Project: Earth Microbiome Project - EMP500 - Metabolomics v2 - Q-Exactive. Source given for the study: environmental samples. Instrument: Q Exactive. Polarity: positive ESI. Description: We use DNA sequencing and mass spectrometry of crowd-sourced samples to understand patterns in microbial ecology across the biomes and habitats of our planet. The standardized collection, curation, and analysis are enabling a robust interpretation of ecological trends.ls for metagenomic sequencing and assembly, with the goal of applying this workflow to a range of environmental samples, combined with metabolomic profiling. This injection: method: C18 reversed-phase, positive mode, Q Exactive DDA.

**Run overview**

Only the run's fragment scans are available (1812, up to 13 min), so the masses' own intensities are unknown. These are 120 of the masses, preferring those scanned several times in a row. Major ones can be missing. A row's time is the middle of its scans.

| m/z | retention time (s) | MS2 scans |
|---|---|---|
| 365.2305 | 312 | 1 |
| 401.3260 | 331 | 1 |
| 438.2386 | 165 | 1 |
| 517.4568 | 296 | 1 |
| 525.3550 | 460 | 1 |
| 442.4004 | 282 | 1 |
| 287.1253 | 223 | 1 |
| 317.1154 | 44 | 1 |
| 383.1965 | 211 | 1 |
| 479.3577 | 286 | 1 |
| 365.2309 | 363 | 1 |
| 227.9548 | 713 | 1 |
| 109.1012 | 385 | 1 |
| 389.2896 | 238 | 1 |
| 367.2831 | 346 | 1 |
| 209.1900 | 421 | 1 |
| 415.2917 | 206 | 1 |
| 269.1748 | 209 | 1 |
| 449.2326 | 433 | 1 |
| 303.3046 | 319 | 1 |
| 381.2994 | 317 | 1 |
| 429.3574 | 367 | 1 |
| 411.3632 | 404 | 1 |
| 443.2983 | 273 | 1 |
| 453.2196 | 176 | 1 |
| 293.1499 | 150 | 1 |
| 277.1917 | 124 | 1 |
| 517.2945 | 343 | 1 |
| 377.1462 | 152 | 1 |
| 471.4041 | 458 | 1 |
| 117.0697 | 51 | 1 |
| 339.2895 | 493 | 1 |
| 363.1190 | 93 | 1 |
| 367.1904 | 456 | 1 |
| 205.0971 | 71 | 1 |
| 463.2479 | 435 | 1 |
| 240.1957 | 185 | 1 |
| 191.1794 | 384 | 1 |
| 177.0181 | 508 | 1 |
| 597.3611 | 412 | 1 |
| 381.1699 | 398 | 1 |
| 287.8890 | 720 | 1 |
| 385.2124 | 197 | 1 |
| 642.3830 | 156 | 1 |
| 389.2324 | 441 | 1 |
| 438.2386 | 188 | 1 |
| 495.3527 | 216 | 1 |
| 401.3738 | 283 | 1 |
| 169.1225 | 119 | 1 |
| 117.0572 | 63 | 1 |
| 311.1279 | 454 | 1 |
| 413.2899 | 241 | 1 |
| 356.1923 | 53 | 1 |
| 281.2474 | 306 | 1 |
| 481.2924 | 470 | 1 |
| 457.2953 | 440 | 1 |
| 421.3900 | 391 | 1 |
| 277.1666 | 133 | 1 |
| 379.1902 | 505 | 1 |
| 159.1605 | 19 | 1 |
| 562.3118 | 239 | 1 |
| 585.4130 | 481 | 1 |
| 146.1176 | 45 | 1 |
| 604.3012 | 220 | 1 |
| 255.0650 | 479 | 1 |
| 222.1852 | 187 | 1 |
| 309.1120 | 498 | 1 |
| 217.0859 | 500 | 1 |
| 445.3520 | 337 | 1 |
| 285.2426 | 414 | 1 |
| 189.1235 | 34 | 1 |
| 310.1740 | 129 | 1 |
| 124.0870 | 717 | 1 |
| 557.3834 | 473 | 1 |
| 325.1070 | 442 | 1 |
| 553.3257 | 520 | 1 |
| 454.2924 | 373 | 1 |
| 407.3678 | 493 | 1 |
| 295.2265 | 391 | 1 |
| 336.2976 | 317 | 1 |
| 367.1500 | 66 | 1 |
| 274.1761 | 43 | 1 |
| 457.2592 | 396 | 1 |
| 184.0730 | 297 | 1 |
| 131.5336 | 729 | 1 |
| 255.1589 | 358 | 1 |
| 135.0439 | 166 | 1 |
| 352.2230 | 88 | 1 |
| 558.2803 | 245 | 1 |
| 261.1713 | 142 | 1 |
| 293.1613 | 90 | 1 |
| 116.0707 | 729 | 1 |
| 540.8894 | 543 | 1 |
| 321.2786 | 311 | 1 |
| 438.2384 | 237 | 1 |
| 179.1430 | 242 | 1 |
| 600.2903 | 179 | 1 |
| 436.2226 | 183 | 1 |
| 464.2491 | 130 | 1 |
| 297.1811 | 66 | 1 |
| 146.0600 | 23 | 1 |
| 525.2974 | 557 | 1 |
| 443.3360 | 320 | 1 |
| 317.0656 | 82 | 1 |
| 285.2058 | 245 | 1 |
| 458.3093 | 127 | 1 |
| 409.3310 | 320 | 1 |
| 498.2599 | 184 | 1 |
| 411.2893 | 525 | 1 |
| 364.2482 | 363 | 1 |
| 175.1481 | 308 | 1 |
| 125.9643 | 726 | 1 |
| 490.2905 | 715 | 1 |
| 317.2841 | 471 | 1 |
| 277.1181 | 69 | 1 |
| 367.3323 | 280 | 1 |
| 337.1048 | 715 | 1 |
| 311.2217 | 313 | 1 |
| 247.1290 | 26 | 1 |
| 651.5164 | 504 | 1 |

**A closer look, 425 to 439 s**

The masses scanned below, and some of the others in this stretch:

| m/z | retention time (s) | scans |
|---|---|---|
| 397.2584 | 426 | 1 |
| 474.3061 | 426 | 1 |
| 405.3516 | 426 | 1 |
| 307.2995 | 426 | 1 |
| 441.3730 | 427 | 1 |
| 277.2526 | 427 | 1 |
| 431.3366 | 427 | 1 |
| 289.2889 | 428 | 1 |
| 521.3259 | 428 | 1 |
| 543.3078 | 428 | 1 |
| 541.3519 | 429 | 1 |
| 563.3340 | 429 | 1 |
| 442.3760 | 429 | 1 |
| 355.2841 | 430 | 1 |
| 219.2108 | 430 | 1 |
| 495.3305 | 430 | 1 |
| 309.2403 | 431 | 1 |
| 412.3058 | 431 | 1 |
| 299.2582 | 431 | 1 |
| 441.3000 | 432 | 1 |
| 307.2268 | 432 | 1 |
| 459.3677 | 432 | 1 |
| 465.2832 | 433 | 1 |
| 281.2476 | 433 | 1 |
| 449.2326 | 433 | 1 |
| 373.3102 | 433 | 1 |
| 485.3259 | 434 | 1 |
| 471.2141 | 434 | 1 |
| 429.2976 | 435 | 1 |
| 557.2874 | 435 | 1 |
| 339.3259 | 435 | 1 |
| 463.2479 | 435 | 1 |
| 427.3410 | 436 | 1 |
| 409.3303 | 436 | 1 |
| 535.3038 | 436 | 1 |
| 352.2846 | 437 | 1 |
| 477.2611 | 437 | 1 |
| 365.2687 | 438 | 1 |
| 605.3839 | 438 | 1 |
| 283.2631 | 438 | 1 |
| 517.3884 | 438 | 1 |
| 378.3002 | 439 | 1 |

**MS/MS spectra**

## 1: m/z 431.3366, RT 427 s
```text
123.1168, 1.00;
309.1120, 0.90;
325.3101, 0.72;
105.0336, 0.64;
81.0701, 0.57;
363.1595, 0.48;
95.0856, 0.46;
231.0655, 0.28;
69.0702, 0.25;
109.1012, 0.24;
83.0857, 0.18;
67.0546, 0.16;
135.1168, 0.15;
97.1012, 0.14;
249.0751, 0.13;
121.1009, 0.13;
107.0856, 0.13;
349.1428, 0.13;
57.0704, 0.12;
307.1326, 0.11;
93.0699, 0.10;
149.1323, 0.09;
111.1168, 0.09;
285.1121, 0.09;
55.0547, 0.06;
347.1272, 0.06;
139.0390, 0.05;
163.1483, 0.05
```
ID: Low-mass fragments fit 163.1483 C12H19+, 149.1323 C11H17+, 139.0390 C7H7O3+, 111.1168 C8H15+, 109.1012 C8H13+, 107.0856 C8H11+, 97.1012 C7H13+, 95.0856 C7H11+, 93.0699 C7H9+, 83.0857 C6H11+, 81.0701 C6H9+, 69.0702 C5H9+, 67.0546 C5H7+, 57.0704 C4H9+, 55.0547 C4H7+.

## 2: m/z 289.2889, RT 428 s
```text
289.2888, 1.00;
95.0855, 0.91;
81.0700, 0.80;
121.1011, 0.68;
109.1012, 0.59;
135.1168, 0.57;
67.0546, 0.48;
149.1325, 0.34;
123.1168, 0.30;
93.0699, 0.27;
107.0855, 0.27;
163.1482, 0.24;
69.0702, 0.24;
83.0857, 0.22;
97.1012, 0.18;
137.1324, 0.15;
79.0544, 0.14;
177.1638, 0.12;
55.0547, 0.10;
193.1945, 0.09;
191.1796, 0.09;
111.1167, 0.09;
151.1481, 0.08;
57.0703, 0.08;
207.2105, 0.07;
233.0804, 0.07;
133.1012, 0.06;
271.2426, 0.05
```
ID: The ion is C21H37+. (p = 1.00).
Peak formulas, by exact mass:
  m/z 55.0547 C4H7+
  m/z 57.0703 C4H9+
  m/z 67.0546 C5H7+
  m/z 69.0702 C5H9+
  m/z 79.0544 C6H7+
  m/z 81.0700 C6H9+
  m/z 83.0857 C6H11+
  m/z 93.0699 C7H9+
  m/z 95.0855 C7H11+
  m/z 97.1012 C7H13+
  m/z 107.0855 C8H11+
  m/z 109.1012 C8H13+
  m/z 111.1167 C8H15+
  m/z 137.1324 C10H17+
  m/z 149.1325 C11H17+
  m/z 151.1481 C11H19+
  m/z 163.1482 C12H19+
  m/z 177.1638 C13H21+
  m/z 191.1796 C14H23+ loss of C7H14
  m/z 193.1945 C14H25+ loss of C7H12
  m/z 207.2105 C15H27+ loss of C6H10
  m/z 289.2888 C21H37+ (precursor)

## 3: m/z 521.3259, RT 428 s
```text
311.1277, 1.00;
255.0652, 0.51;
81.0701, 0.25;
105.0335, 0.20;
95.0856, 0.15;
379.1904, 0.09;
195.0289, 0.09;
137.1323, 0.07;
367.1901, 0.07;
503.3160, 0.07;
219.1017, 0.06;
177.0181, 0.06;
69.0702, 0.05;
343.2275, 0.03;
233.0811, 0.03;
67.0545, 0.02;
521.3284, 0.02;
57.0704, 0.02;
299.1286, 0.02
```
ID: Ion formula probably C33H45O5+. (p = 0.59).
Peak formulas, by exact mass:
  m/z 69.0702 C5H9+
  m/z 81.0701 C6H9+
  m/z 95.0856 C7H11+
  m/z 105.0335 C7H5O+
  m/z 137.1323 C10H17+
  m/z 177.0181 C9H5O4+
  m/z 195.0289 C9H7O5+
  m/z 219.1017 C13H15O3+
  m/z 255.0652 C15H11O4+
  m/z 311.1277 C19H19O4+
  m/z 367.1901 C23H27O4+
  m/z 379.1904 C24H27O4+
  m/z 503.3160 C33H43O4+ loss of H2O
  m/z 521.3284 C33H45O5+ (precursor)

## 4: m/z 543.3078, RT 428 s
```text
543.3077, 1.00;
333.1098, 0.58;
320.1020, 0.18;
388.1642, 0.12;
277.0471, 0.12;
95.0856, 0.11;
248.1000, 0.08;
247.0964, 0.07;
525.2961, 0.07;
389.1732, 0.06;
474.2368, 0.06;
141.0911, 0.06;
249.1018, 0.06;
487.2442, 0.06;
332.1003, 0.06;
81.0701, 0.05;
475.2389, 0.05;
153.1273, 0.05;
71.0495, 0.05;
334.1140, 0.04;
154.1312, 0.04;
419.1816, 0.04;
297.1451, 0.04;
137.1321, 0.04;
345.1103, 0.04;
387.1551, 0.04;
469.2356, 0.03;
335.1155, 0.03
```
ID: Neutral losses: H2O to 525.2961, C4H8 to 487.2442. Low-mass fragments fit 153.1273 C10H17O+, 141.0911 C8H13O2+, 137.1321 C10H17+, 95.0856 C7H11+, 81.0701 C6H9+, 71.0495 C4H7O+.

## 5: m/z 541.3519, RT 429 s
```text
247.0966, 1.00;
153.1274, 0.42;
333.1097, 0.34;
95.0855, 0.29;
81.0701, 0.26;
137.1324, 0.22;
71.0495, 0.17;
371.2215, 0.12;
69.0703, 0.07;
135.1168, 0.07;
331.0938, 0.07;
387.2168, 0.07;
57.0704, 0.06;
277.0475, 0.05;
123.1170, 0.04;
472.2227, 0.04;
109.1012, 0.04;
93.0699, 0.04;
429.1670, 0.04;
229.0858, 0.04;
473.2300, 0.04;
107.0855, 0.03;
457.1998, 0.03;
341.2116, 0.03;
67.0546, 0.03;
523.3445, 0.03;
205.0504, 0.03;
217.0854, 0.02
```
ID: Low-mass fragments fit 153.1274 C10H17O+, 137.1324 C10H17+, 95.0855 C7H11+, 81.0701 C6H9+, 71.0495 C4H7O+, 69.0703 C5H9+, 57.0704 C4H9+.

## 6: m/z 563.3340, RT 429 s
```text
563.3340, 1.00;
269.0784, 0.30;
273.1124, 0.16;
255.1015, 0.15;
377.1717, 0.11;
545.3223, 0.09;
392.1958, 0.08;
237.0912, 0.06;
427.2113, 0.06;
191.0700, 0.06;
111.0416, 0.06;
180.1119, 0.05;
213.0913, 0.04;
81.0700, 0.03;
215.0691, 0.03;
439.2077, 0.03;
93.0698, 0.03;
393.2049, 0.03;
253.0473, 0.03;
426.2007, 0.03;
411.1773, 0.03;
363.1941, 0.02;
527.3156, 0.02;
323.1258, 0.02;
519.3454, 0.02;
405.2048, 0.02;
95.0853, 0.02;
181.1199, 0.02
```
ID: Formula candidates: C33H48NaO6+ 0.63. The first would be C33H48O6 as [M+Na]+. Assuming C33H48NaO6+: assigned ions: 545.3223 C33H46NaO5+, 519.3454 C32H48NaO4+, 439.2077 C24H32NaO6+, 427.2113 C25H31O6+, 411.1773 C22H28NaO6+, 405.2048 C24H30NaO4+, 377.1717 C22H26NaO4+, 363.1941 C22H28NaO3+, 323.1258 C18H20NaO4+, 273.1124 C16H17O4+, 269.0784 C14H14NaO4+, 255.1015 C16H15O3+, 253.0473 C13H10NaO4+, 237.0912 C16H13O2+, 213.0913 C14H13O2+, 191.0700 C11H11O3+, 181.1199 C9H18NaO2+, 111.0416 C4H8NaO2+, 95.0853 C7H11+, 93.0698 C7H9+, 81.0700 C6H9+. Neutral losses: H2O to 545.3223.

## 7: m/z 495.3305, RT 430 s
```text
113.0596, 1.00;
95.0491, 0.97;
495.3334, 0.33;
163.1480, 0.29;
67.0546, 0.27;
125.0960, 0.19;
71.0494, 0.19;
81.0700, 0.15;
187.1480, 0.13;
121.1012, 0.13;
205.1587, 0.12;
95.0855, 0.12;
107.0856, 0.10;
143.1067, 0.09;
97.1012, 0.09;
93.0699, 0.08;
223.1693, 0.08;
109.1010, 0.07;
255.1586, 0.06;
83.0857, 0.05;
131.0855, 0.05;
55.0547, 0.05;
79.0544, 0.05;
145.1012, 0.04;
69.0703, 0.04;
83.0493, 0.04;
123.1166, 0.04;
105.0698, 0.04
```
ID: The ion is C28H47O7+. (p = 0.91).
Peak formulas, by exact mass:
  m/z 55.0547 C4H7+
  m/z 67.0546 C5H7+
  m/z 69.0703 C5H9+
  m/z 71.0494 C4H7O+
  m/z 79.0544 C6H7+
  m/z 81.0700 C6H9+
  m/z 83.0493 C5H7O+
  m/z 83.0857 C6H11+
  m/z 93.0699 C7H9+
  m/z 95.0491 C6H7O+
  m/z 95.0855 C7H11+
  m/z 97.1012 C7H13+
  m/z 107.0856 C8H11+
  m/z 109.1010 C8H13+
  m/z 113.0596 C6H9O2+
  m/z 125.0960 C8H13O+
  m/z 131.0855 C10H11+
  m/z 143.1067 C8H15O2+
  m/z 145.1012 C11H13+
  m/z 163.1480 C12H19+
  m/z 187.1480 C14H19+
  m/z 205.1587 C14H21O+
  m/z 223.1693 C14H23O2+
  m/z 255.1586 C14H23O4+
  m/z 495.3334 C28H47O7+ (precursor)

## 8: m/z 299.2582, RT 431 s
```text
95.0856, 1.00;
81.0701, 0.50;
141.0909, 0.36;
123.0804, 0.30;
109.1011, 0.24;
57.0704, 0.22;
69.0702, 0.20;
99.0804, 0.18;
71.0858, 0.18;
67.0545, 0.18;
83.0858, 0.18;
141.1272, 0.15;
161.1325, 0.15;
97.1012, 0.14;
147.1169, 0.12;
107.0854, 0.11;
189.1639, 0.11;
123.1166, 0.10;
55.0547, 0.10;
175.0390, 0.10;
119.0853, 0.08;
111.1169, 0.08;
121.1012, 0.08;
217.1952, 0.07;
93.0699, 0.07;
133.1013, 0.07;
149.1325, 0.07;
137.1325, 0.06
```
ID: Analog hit: FA 18:2 | [M+H]+ | delta +18.0106 | +H2O. Ion formula C18H35O3+. The link is tentative.
Peak formulas, by exact mass:
  m/z 55.0547 C4H7+
  m/z 57.0704 C4H9+
  m/z 67.0545 C5H7+
  m/z 69.0702 C5H9+
  m/z 71.0858 C5H11+
  m/z 81.0701 C6H9+
  m/z 83.0858 C6H11+
  m/z 93.0699 C7H9+
  m/z 95.0856 C7H11+
  m/z 97.1012 C7H13+
  m/z 99.0804 C6H11O+
  m/z 107.0854 C8H11+
  m/z 109.1011 C8H13+
  m/z 111.1169 C8H15+
  m/z 119.0853 C9H11+
  m/z 123.0804 C8H11O+
  m/z 137.1325 C10H17+
  m/z 141.0909 C8H13O2+
  m/z 141.1272 C9H17O+
  m/z 147.1169 C11H15+
  m/z 149.1325 C11H17+
  m/z 161.1325 C12H17+

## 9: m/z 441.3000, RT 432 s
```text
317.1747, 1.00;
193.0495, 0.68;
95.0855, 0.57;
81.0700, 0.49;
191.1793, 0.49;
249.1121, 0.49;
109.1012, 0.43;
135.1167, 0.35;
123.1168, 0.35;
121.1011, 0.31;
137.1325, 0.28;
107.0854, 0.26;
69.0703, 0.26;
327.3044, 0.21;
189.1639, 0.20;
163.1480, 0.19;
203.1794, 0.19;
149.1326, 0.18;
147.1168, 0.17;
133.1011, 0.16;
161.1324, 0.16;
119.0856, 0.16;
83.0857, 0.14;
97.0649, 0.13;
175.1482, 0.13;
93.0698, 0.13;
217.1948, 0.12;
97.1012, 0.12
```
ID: The ion is C28H41O4+. (p = 0.94).
Peak formulas, by exact mass:
  m/z 69.0703 C5H9+
  m/z 81.0700 C6H9+
  m/z 83.0857 C6H11+
  m/z 93.0698 C7H9+
  m/z 95.0855 C7H11+
  m/z 97.0649 C6H9O+
  m/z 97.1012 C7H13+
  m/z 107.0854 C8H11+
  m/z 109.1012 C8H13+
  m/z 119.0856 C9H11+
  m/z 137.1325 C10H17+
  m/z 147.1168 C11H15+
  m/z 149.1326 C11H17+
  m/z 161.1324 C12H17+
  m/z 163.1480 C12H19+
  m/z 175.1482 C13H19+
  m/z 189.1639 C14H21+
  m/z 191.1793 C14H23+
  m/z 193.0495 C10H9O4+
  m/z 203.1794 C15H23+
  m/z 217.1948 C16H25+
  m/z 249.1121 C14H17O4+
  m/z 317.1747 C19H25O4+
  m/z 327.3044 C24H39+

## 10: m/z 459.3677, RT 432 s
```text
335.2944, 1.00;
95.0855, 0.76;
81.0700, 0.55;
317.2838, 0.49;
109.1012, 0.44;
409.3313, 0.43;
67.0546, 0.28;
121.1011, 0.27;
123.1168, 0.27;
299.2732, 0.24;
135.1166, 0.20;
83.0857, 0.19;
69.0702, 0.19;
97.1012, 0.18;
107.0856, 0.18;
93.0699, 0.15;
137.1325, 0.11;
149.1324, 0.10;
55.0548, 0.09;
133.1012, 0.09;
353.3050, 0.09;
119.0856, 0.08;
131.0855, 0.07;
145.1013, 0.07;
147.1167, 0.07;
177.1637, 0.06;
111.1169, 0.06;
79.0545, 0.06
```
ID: Formula candidates: C26H51O6+ 0.32. Low-mass fragments fit 149.1324 C11H17+, 147.1167 C11H15+, 145.1013 C11H13+, 137.1325 C10H17+, 131.0855 C10H11+, 119.0856 C9H11+, 111.1169 C8H15+, 109.1012 C8H13+, 107.0856 C8H11+, 97.1012 C7H13+, 95.0855 C7H11+, 93.0699 C7H9+, 83.0857 C6H11+, 81.0700 C6H9+, 79.0545 C6H7+, 69.0702 C5H9+, 67.0546 C5H7+.

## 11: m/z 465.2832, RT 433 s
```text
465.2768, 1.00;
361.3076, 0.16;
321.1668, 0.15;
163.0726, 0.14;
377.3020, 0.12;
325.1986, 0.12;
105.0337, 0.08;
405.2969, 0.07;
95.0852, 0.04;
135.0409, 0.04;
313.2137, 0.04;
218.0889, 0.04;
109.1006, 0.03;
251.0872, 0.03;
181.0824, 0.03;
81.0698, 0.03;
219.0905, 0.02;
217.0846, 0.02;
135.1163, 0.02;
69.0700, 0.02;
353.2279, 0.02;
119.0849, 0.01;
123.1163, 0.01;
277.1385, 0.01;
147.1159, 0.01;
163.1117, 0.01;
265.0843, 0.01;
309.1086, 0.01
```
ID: Low-mass fragments fit 163.1117 C11H15O+, 95.0852 C7H11+, 81.0698 C6H9+, 69.0700 C5H9+.

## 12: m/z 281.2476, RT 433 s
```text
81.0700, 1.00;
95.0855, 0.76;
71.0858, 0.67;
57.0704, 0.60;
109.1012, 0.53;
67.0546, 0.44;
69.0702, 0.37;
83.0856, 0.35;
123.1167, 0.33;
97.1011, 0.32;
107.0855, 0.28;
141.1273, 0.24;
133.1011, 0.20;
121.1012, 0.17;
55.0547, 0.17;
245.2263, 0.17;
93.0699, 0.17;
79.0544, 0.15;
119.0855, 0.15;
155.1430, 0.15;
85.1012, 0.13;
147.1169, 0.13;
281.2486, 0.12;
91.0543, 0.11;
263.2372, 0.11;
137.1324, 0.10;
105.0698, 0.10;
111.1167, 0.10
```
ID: The ion is C18H33O2+. (p = 1.00). Likely class: Fatty Acyls.
Peak formulas, by exact mass:
  m/z 55.0547 C4H7+
  m/z 57.0704 C4H9+
  m/z 67.0546 C5H7+
  m/z 69.0702 C5H9+
  m/z 71.0858 C5H11+
  m/z 79.0544 C6H7+
  m/z 81.0700 C6H9+
  m/z 83.0856 C6H11+
  m/z 85.1012 C6H13+
  m/z 91.0543 C7H7+
  m/z 93.0699 C7H9+
  m/z 95.0855 C7H11+
  m/z 97.1011 C7H13+
  m/z 105.0698 C8H9+
  m/z 107.0855 C8H11+
  m/z 109.1012 C8H13+
  m/z 111.1167 C8H15+
  m/z 119.0855 C9H11+
  m/z 137.1324 C10H17+
  m/z 141.1273 C9H17O+
  m/z 147.1169 C11H15+
  m/z 155.1430 C10H19O+
  m/z 245.2263 C18H29+ loss of 2 H2O
  m/z 263.2372 C18H31O+ loss of H2O
  m/z 281.2486 C18H33O2+ (precursor)

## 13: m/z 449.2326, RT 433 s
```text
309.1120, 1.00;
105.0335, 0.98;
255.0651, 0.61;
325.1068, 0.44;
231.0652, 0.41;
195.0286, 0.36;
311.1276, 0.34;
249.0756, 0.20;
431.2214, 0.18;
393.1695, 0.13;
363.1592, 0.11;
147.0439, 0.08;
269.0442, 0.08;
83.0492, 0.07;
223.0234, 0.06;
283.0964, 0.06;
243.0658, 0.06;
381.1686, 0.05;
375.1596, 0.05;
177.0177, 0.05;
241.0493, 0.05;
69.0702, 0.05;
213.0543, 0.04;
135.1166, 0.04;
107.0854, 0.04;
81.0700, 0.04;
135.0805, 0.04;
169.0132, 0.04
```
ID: The ion is C28H33O5+. (p = 0.99). Likely class: Benzene and substituted derivatives.
Peak formulas, by exact mass:
  m/z 69.0702 C5H9+
  m/z 81.0700 C6H9+
  m/z 83.0492 C5H7O+
  m/z 105.0335 C7H5O+
  m/z 107.0854 C8H11+
  m/z 135.0805 C9H11O+
  m/z 147.0439 C9H7O2+
  m/z 177.0177 C9H5O4+
  m/z 195.0286 C9H7O5+
  m/z 213.0543 C13H9O3+
  m/z 231.0652 C13H11O4+
  m/z 241.0493 C14H9O4+
  m/z 243.0658 C14H11O4+
  m/z 249.0756 C13H13O5+
  m/z 255.0651 C15H11O4+
  m/z 269.0442 C15H9O5+
  m/z 283.0964 C17H15O4+
  m/z 309.1120 C19H17O4+
  m/z 311.1276 C19H19O4+
  m/z 325.1068 C19H17O5+
  m/z 363.1592 C23H23O4+ loss of C5H10O
  m/z 375.1596 C24H23O4+ loss of C4H10O
  m/z 381.1686 C23H25O5+ loss of C5H8
  m/z 393.1695 C24H25O5+ loss of C4H8
  m/z 431.2214 C28H31O4+ loss of H2O

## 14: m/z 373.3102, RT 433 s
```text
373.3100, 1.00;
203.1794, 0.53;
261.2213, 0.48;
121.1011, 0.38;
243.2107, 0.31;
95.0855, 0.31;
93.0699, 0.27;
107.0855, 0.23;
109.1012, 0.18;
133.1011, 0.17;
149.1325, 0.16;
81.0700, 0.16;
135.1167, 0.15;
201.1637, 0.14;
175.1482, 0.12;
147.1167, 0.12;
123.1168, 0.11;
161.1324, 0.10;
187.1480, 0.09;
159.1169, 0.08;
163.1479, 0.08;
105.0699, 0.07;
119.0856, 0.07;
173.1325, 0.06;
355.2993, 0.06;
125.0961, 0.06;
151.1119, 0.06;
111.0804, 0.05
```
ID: The ion is C25H41O2+. (p = 1.00).
Peak formulas, by exact mass:
  m/z 81.0700 C6H9+
  m/z 93.0699 C7H9+
  m/z 95.0855 C7H11+
  m/z 105.0699 C8H9+
  m/z 107.0855 C8H11+
  m/z 109.1012 C8H13+
  m/z 111.0804 C7H11O+
  m/z 119.0856 C9H11+
  m/z 125.0961 C8H13O+
  m/z 147.1167 C11H15+
  m/z 149.1325 C11H17+
  m/z 151.1119 C10H15O+
  m/z 159.1169 C12H15+
  m/z 161.1324 C12H17+
  m/z 163.1479 C12H19+
  m/z 173.1325 C13H17+
  m/z 175.1482 C13H19+
  m/z 187.1480 C14H19+
  m/z 201.1637 C15H21+
  m/z 203.1794 C15H23+
  m/z 243.2107 C18H27+
  m/z 261.2213 C18H29O+
  m/z 355.2993 C25H39O+ loss of H2O
  m/z 373.3100 C25H41O2+ (precursor)

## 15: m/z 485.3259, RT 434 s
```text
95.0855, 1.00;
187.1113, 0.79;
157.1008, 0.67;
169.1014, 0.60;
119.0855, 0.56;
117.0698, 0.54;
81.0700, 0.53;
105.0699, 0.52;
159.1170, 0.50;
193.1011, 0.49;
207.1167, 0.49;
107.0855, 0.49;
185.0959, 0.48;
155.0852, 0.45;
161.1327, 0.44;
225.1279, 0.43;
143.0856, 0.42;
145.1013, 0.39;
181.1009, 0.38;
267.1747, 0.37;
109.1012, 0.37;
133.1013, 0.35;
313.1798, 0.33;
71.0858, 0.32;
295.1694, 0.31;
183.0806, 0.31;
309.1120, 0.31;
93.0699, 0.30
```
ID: The ion is C30H45O5+. (p = 0.99).
Peak formulas, by exact mass:
  m/z 71.0858 C5H11+
  m/z 81.0700 C6H9+
  m/z 93.0699 C7H9+
  m/z 95.0855 C7H11+
  m/z 105.0699 C8H9+
  m/z 107.0855 C8H11+
  m/z 109.1012 C8H13+
  m/z 117.0698 C9H9+
  m/z 119.0855 C9H11+
  m/z 143.0856 C11H11+
  m/z 145.1013 C11H13+
  m/z 155.0852 C12H11+
  m/z 157.1008 C12H13+
  m/z 159.1170 C12H15+
  m/z 161.1327 C12H17+
  m/z 169.1014 C13H13+
  m/z 181.1009 C14H13+
  m/z 183.0806 C13H11O+
  m/z 185.0959 C13H13O+
  m/z 187.1113 C13H15O+
  m/z 193.1011 C15H13+
  m/z 207.1167 C16H15+
  m/z 225.1279 C16H17O+
  m/z 267.1747 C19H23O+
  m/z 295.1694 C20H23O2+
  m/z 313.1798 C20H25O3+

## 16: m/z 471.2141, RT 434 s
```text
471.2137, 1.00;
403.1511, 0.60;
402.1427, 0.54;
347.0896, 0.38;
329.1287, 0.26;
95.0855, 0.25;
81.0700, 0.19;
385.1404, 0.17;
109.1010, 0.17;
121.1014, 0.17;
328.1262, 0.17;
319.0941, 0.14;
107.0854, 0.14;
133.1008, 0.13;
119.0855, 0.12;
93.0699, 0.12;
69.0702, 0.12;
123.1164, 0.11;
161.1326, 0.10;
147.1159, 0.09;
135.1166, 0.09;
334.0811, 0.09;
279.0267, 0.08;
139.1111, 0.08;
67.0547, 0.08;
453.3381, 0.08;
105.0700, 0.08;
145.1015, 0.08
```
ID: Likely formula C28H32O5 ([M+Na]+, ion C28H32NaO5+). (p = 0.95).
Peak formulas, by exact mass:
  m/z 67.0547 C5H7+
  m/z 69.0702 C5H9+
  m/z 81.0700 C6H9+
  m/z 93.0699 C7H9+
  m/z 95.0855 C7H11+
  m/z 105.0700 C8H9+
  m/z 107.0854 C8H11+
  m/z 109.1010 C8H13+
  m/z 119.0855 C9H11+
  m/z 139.1111 C9H15O+
  m/z 145.1015 C11H13+
  m/z 147.1159 C11H15+
  m/z 161.1326 C12H17+
  m/z 279.0267 C14H8NaO5+
  m/z 319.0941 C18H16NaO4+
  m/z 334.0811 C18H15NaO5+•
  m/z 347.0896 C19H16NaO5+
  m/z 385.1404 C23H22NaO4+ loss of C5H10O
  m/z 402.1427 C23H23NaO5+•
  m/z 403.1511 C23H24NaO5+ loss of C5H8
  m/z 471.2137 C28H32NaO5+ (precursor)

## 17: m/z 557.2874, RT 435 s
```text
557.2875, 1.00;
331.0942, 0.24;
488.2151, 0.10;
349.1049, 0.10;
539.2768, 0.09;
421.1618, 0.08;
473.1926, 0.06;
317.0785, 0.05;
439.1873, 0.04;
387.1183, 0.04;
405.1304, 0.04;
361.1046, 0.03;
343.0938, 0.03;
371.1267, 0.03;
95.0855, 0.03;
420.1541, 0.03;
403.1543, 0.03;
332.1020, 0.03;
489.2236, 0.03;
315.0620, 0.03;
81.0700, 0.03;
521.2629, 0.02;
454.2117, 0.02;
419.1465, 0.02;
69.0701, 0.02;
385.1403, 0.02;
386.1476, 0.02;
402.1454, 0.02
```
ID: Ion formula probably C33H42NaO6+. (p = 0.80).
Peak formulas, by exact mass:
  m/z 69.0701 C5H9+
  m/z 81.0700 C6H9+
  m/z 95.0855 C7H11+
  m/z 315.0620 C18H12NaO4+
  m/z 317.0785 C18H14NaO4+
  m/z 331.0942 C19H16NaO4+
  m/z 332.1020 C19H17NaO4+•
  m/z 343.0938 C20H16NaO4+
  m/z 349.1049 C19H18NaO5+
  m/z 361.1046 C20H18NaO5+
  m/z 385.1403 C23H22NaO4+
  m/z 403.1543 C25H23O5+
  m/z 405.1304 C22H22NaO6+
  m/z 419.1465 C23H24NaO6+
  m/z 420.1541 C23H25NaO6+•
  m/z 421.1618 C23H26NaO6+
  m/z 439.1873 C27H28NaO4+
  m/z 473.1926 C27H30NaO6+ loss of C6H12
  m/z 489.2236 C28H34NaO6+ loss of C5H8
  m/z 539.2768 C33H40NaO5+ loss of H2O
  m/z 557.2875 C33H42NaO6+ (precursor)

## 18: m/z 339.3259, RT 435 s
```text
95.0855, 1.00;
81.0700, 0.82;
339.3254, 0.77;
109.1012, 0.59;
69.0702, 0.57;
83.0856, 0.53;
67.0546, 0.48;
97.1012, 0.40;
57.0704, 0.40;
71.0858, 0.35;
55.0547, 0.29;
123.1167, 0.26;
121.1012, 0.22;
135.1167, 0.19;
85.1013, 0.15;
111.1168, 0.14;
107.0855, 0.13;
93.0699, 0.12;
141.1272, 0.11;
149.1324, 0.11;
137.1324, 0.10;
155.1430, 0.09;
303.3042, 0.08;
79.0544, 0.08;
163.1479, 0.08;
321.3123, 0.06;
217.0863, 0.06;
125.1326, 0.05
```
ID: The ion is C22H43O2+. (p = 1.00). Likely class: Fatty Acyls.
Peak formulas, by exact mass:
  m/z 55.0547 C4H7+
  m/z 57.0704 C4H9+
  m/z 67.0546 C5H7+
  m/z 69.0702 C5H9+
  m/z 71.0858 C5H11+
  m/z 79.0544 C6H7+
  m/z 81.0700 C6H9+
  m/z 83.0856 C6H11+
  m/z 85.1013 C6H13+
  m/z 93.0699 C7H9+
  m/z 95.0855 C7H11+
  m/z 97.1012 C7H13+
  m/z 107.0855 C8H11+
  m/z 109.1012 C8H13+
  m/z 111.1168 C8H15+
  m/z 125.1326 C9H17+
  m/z 137.1324 C10H17+
  m/z 141.1272 C9H17O+
  m/z 149.1324 C11H17+
  m/z 155.1430 C10H19O+
  m/z 163.1479 C12H19+
  m/z 303.3042 C22H39+ loss of 2 H2O
  m/z 339.3254 C22H43O2+ (precursor)

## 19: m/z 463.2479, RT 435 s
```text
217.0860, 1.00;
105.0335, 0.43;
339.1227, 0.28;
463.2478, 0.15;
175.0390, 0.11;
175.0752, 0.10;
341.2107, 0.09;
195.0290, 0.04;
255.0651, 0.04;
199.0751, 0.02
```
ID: Ion formula probably C29H35O5+. (p = 0.61).
Peak formulas, by exact mass:
  m/z 105.0335 C7H5O+
  m/z 175.0390 C10H7O3+
  m/z 175.0752 C11H11O2+
  m/z 217.0860 C13H13O3+
  m/z 339.1227 C20H19O5+
  m/z 341.2107 C22H29O3+
  m/z 463.2478 C29H35O5+ (precursor)

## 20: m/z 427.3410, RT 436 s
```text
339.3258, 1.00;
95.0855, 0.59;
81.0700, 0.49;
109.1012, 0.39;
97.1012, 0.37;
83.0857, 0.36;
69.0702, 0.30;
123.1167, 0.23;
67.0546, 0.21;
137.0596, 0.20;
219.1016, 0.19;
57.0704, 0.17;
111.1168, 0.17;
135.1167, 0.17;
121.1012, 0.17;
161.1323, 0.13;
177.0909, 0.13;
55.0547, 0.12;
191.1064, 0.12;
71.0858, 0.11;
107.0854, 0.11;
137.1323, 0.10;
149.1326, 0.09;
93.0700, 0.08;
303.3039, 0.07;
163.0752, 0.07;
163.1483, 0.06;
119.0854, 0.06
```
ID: Ion formula probably C25H47O5+. This ion alone may not settle the call. (p = 0.87).
Peak formulas, by exact mass:
  m/z 55.0547 C4H7+
  m/z 57.0704 C4H9+
  m/z 67.0546 C5H7+
  m/z 69.0702 C5H9+
  m/z 71.0858 C5H11+
  m/z 81.0700 C6H9+
  m/z 83.0857 C6H11+
  m/z 93.0700 C7H9+
  m/z 95.0855 C7H11+
  m/z 97.1012 C7H13+
  m/z 107.0854 C8H11+
  m/z 109.1012 C8H13+
  m/z 111.1168 C8H15+
  m/z 119.0854 C9H11+
  m/z 137.0596 C8H9O2+
  m/z 137.1323 C10H17+
  m/z 149.1326 C11H17+
  m/z 161.1323 C12H17+
  m/z 163.0752 C10H11O2+
  m/z 163.1483 C12H19+
  m/z 177.0909 C11H13O2+
  m/z 191.1064 C12H15O2+
  m/z 303.3039 C22H39+
  m/z 339.3258 C22H43O2+ loss of C3H4O3

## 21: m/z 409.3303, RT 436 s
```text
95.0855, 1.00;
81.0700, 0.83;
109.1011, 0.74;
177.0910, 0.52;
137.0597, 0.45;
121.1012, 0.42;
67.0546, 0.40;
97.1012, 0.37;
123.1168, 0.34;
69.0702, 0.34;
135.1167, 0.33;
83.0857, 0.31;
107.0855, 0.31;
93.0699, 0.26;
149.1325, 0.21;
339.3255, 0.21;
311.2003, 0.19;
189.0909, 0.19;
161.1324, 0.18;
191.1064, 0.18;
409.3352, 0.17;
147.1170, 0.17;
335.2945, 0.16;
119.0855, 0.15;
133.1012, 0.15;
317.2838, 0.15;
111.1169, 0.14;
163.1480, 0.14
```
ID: The ion is C25H45O4+. (p = 0.98).
Peak formulas, by exact mass:
  m/z 67.0546 C5H7+
  m/z 69.0702 C5H9+
  m/z 81.0700 C6H9+
  m/z 83.0857 C6H11+
  m/z 93.0699 C7H9+
  m/z 95.0855 C7H11+
  m/z 97.1012 C7H13+
  m/z 107.0855 C8H11+
  m/z 109.1011 C8H13+
  m/z 111.1169 C8H15+
  m/z 119.0855 C9H11+
  m/z 137.0597 C8H9O2+
  m/z 147.1170 C11H15+
  m/z 149.1325 C11H17+
  m/z 161.1324 C12H17+
  m/z 163.1480 C12H19+
  m/z 177.0910 C11H13O2+
  m/z 189.0909 C12H13O2+
  m/z 191.1064 C12H15O2+
  m/z 317.2838 C22H37O+ loss of C3H8O3
  m/z 335.2945 C22H39O2+ loss of C3H6O2
  m/z 339.3255 C22H43O2+ loss of C3H2O2
  m/z 409.3352 C25H45O4+ (precursor)

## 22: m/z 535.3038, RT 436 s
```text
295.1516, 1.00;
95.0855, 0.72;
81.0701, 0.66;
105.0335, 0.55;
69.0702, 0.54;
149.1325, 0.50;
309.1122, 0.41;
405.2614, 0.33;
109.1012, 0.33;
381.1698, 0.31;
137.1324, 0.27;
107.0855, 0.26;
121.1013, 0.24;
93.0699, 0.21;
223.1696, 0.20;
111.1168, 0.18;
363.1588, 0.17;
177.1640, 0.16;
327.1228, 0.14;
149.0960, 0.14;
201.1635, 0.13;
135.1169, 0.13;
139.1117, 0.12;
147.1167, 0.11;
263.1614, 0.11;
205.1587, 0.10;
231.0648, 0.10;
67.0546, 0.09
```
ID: Formula candidates: C31H44NaO6+ 0.16. Low-mass fragments fit 149.1325 C11H17+, 149.0960 C10H13O+, 147.1167 C11H15+, 139.1117 C9H15O+, 137.1324 C10H17+, 111.1168 C8H15+, 109.1012 C8H13+, 107.0855 C8H11+, 95.0855 C7H11+, 93.0699 C7H9+, 81.0701 C6H9+, 69.0702 C5H9+, 67.0546 C5H7+.

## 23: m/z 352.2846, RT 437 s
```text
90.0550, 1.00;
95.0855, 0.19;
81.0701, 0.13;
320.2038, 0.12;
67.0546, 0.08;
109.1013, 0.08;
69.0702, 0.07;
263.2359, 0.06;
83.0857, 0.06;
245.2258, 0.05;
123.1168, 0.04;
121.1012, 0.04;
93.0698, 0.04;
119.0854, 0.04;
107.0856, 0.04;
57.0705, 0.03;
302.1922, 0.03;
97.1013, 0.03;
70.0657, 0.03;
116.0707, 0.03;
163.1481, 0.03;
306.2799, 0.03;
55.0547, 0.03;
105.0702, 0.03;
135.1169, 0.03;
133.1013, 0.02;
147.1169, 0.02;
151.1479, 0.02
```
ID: FA 18:2 amide of alanine, C21H37NO3, [M+H]+ (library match). Class: N-acyl amide.
Peak formulas, by exact mass:
  m/z 55.0547 C4H7+
  m/z 57.0705 C4H9+
  m/z 67.0546 C5H7+
  m/z 69.0702 C5H9+
  m/z 81.0701 C6H9+
  m/z 83.0857 C6H11+
  m/z 90.0550 C3H8NO2+
  m/z 93.0698 C7H9+
  m/z 95.0855 C7H11+
  m/z 97.1013 C7H13+
  m/z 105.0702 C8H9+
  m/z 107.0856 C8H11+
  m/z 109.1013 C8H13+
  m/z 119.0854 C9H11+
  m/z 147.1169 C11H15+
  m/z 151.1479 C11H19+
  m/z 163.1481 C12H19+
  m/z 245.2258 C18H29+

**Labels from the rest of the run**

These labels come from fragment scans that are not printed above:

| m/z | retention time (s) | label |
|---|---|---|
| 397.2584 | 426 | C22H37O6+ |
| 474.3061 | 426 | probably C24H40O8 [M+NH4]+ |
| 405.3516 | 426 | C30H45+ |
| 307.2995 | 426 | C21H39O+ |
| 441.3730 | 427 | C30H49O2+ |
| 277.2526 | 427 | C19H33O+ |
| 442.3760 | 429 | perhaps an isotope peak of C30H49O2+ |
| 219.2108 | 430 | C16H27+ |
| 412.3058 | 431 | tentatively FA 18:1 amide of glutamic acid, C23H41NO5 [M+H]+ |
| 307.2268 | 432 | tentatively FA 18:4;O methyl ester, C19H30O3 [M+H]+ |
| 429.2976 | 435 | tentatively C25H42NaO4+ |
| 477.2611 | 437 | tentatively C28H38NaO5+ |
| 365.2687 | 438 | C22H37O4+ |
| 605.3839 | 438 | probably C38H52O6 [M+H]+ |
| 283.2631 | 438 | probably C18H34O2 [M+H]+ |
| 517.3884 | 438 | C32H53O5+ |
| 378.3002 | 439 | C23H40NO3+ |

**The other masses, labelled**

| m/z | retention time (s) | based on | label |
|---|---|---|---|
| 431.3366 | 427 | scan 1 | unknown |
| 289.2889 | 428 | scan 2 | C21H37+ |
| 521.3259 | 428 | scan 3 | tentatively C33H45O5+ |
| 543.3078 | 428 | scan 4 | unknown |
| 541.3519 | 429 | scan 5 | unknown |
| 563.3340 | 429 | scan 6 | unknown |
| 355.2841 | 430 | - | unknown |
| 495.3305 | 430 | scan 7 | C28H47O7+ |
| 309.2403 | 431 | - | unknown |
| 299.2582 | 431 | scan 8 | C18H35O3+ |
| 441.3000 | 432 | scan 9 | C28H41O4+ |
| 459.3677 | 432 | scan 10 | unknown |
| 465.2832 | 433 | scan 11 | unknown |
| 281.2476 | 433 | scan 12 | C18H33O2+ |
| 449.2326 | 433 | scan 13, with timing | probably [M+H]+ of the molecule that gives 471.2141 (C28H32O5) |
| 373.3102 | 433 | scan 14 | C25H41O2+ |
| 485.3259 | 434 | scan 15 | C30H45O5+ |
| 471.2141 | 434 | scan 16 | probably C28H32O5 [M+Na]+ |
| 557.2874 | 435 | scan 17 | tentatively C33H42NaO6+ |
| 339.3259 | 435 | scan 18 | C22H43O2+ |
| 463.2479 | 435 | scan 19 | tentatively C29H35O5+ |
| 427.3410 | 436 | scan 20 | tentatively C25H47O5+ |
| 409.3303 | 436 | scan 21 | C25H45O4+ |
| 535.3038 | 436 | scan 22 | unknown |
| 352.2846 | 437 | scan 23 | putatively FA 18:2 amide of alanine, C21H37NO3 [M+H]+ |

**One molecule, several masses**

- At 434 s, 2 masses probably come from one molecule, C28H32O5: 471.2141 [M+Na]+ and 449.2326 [M+H]+.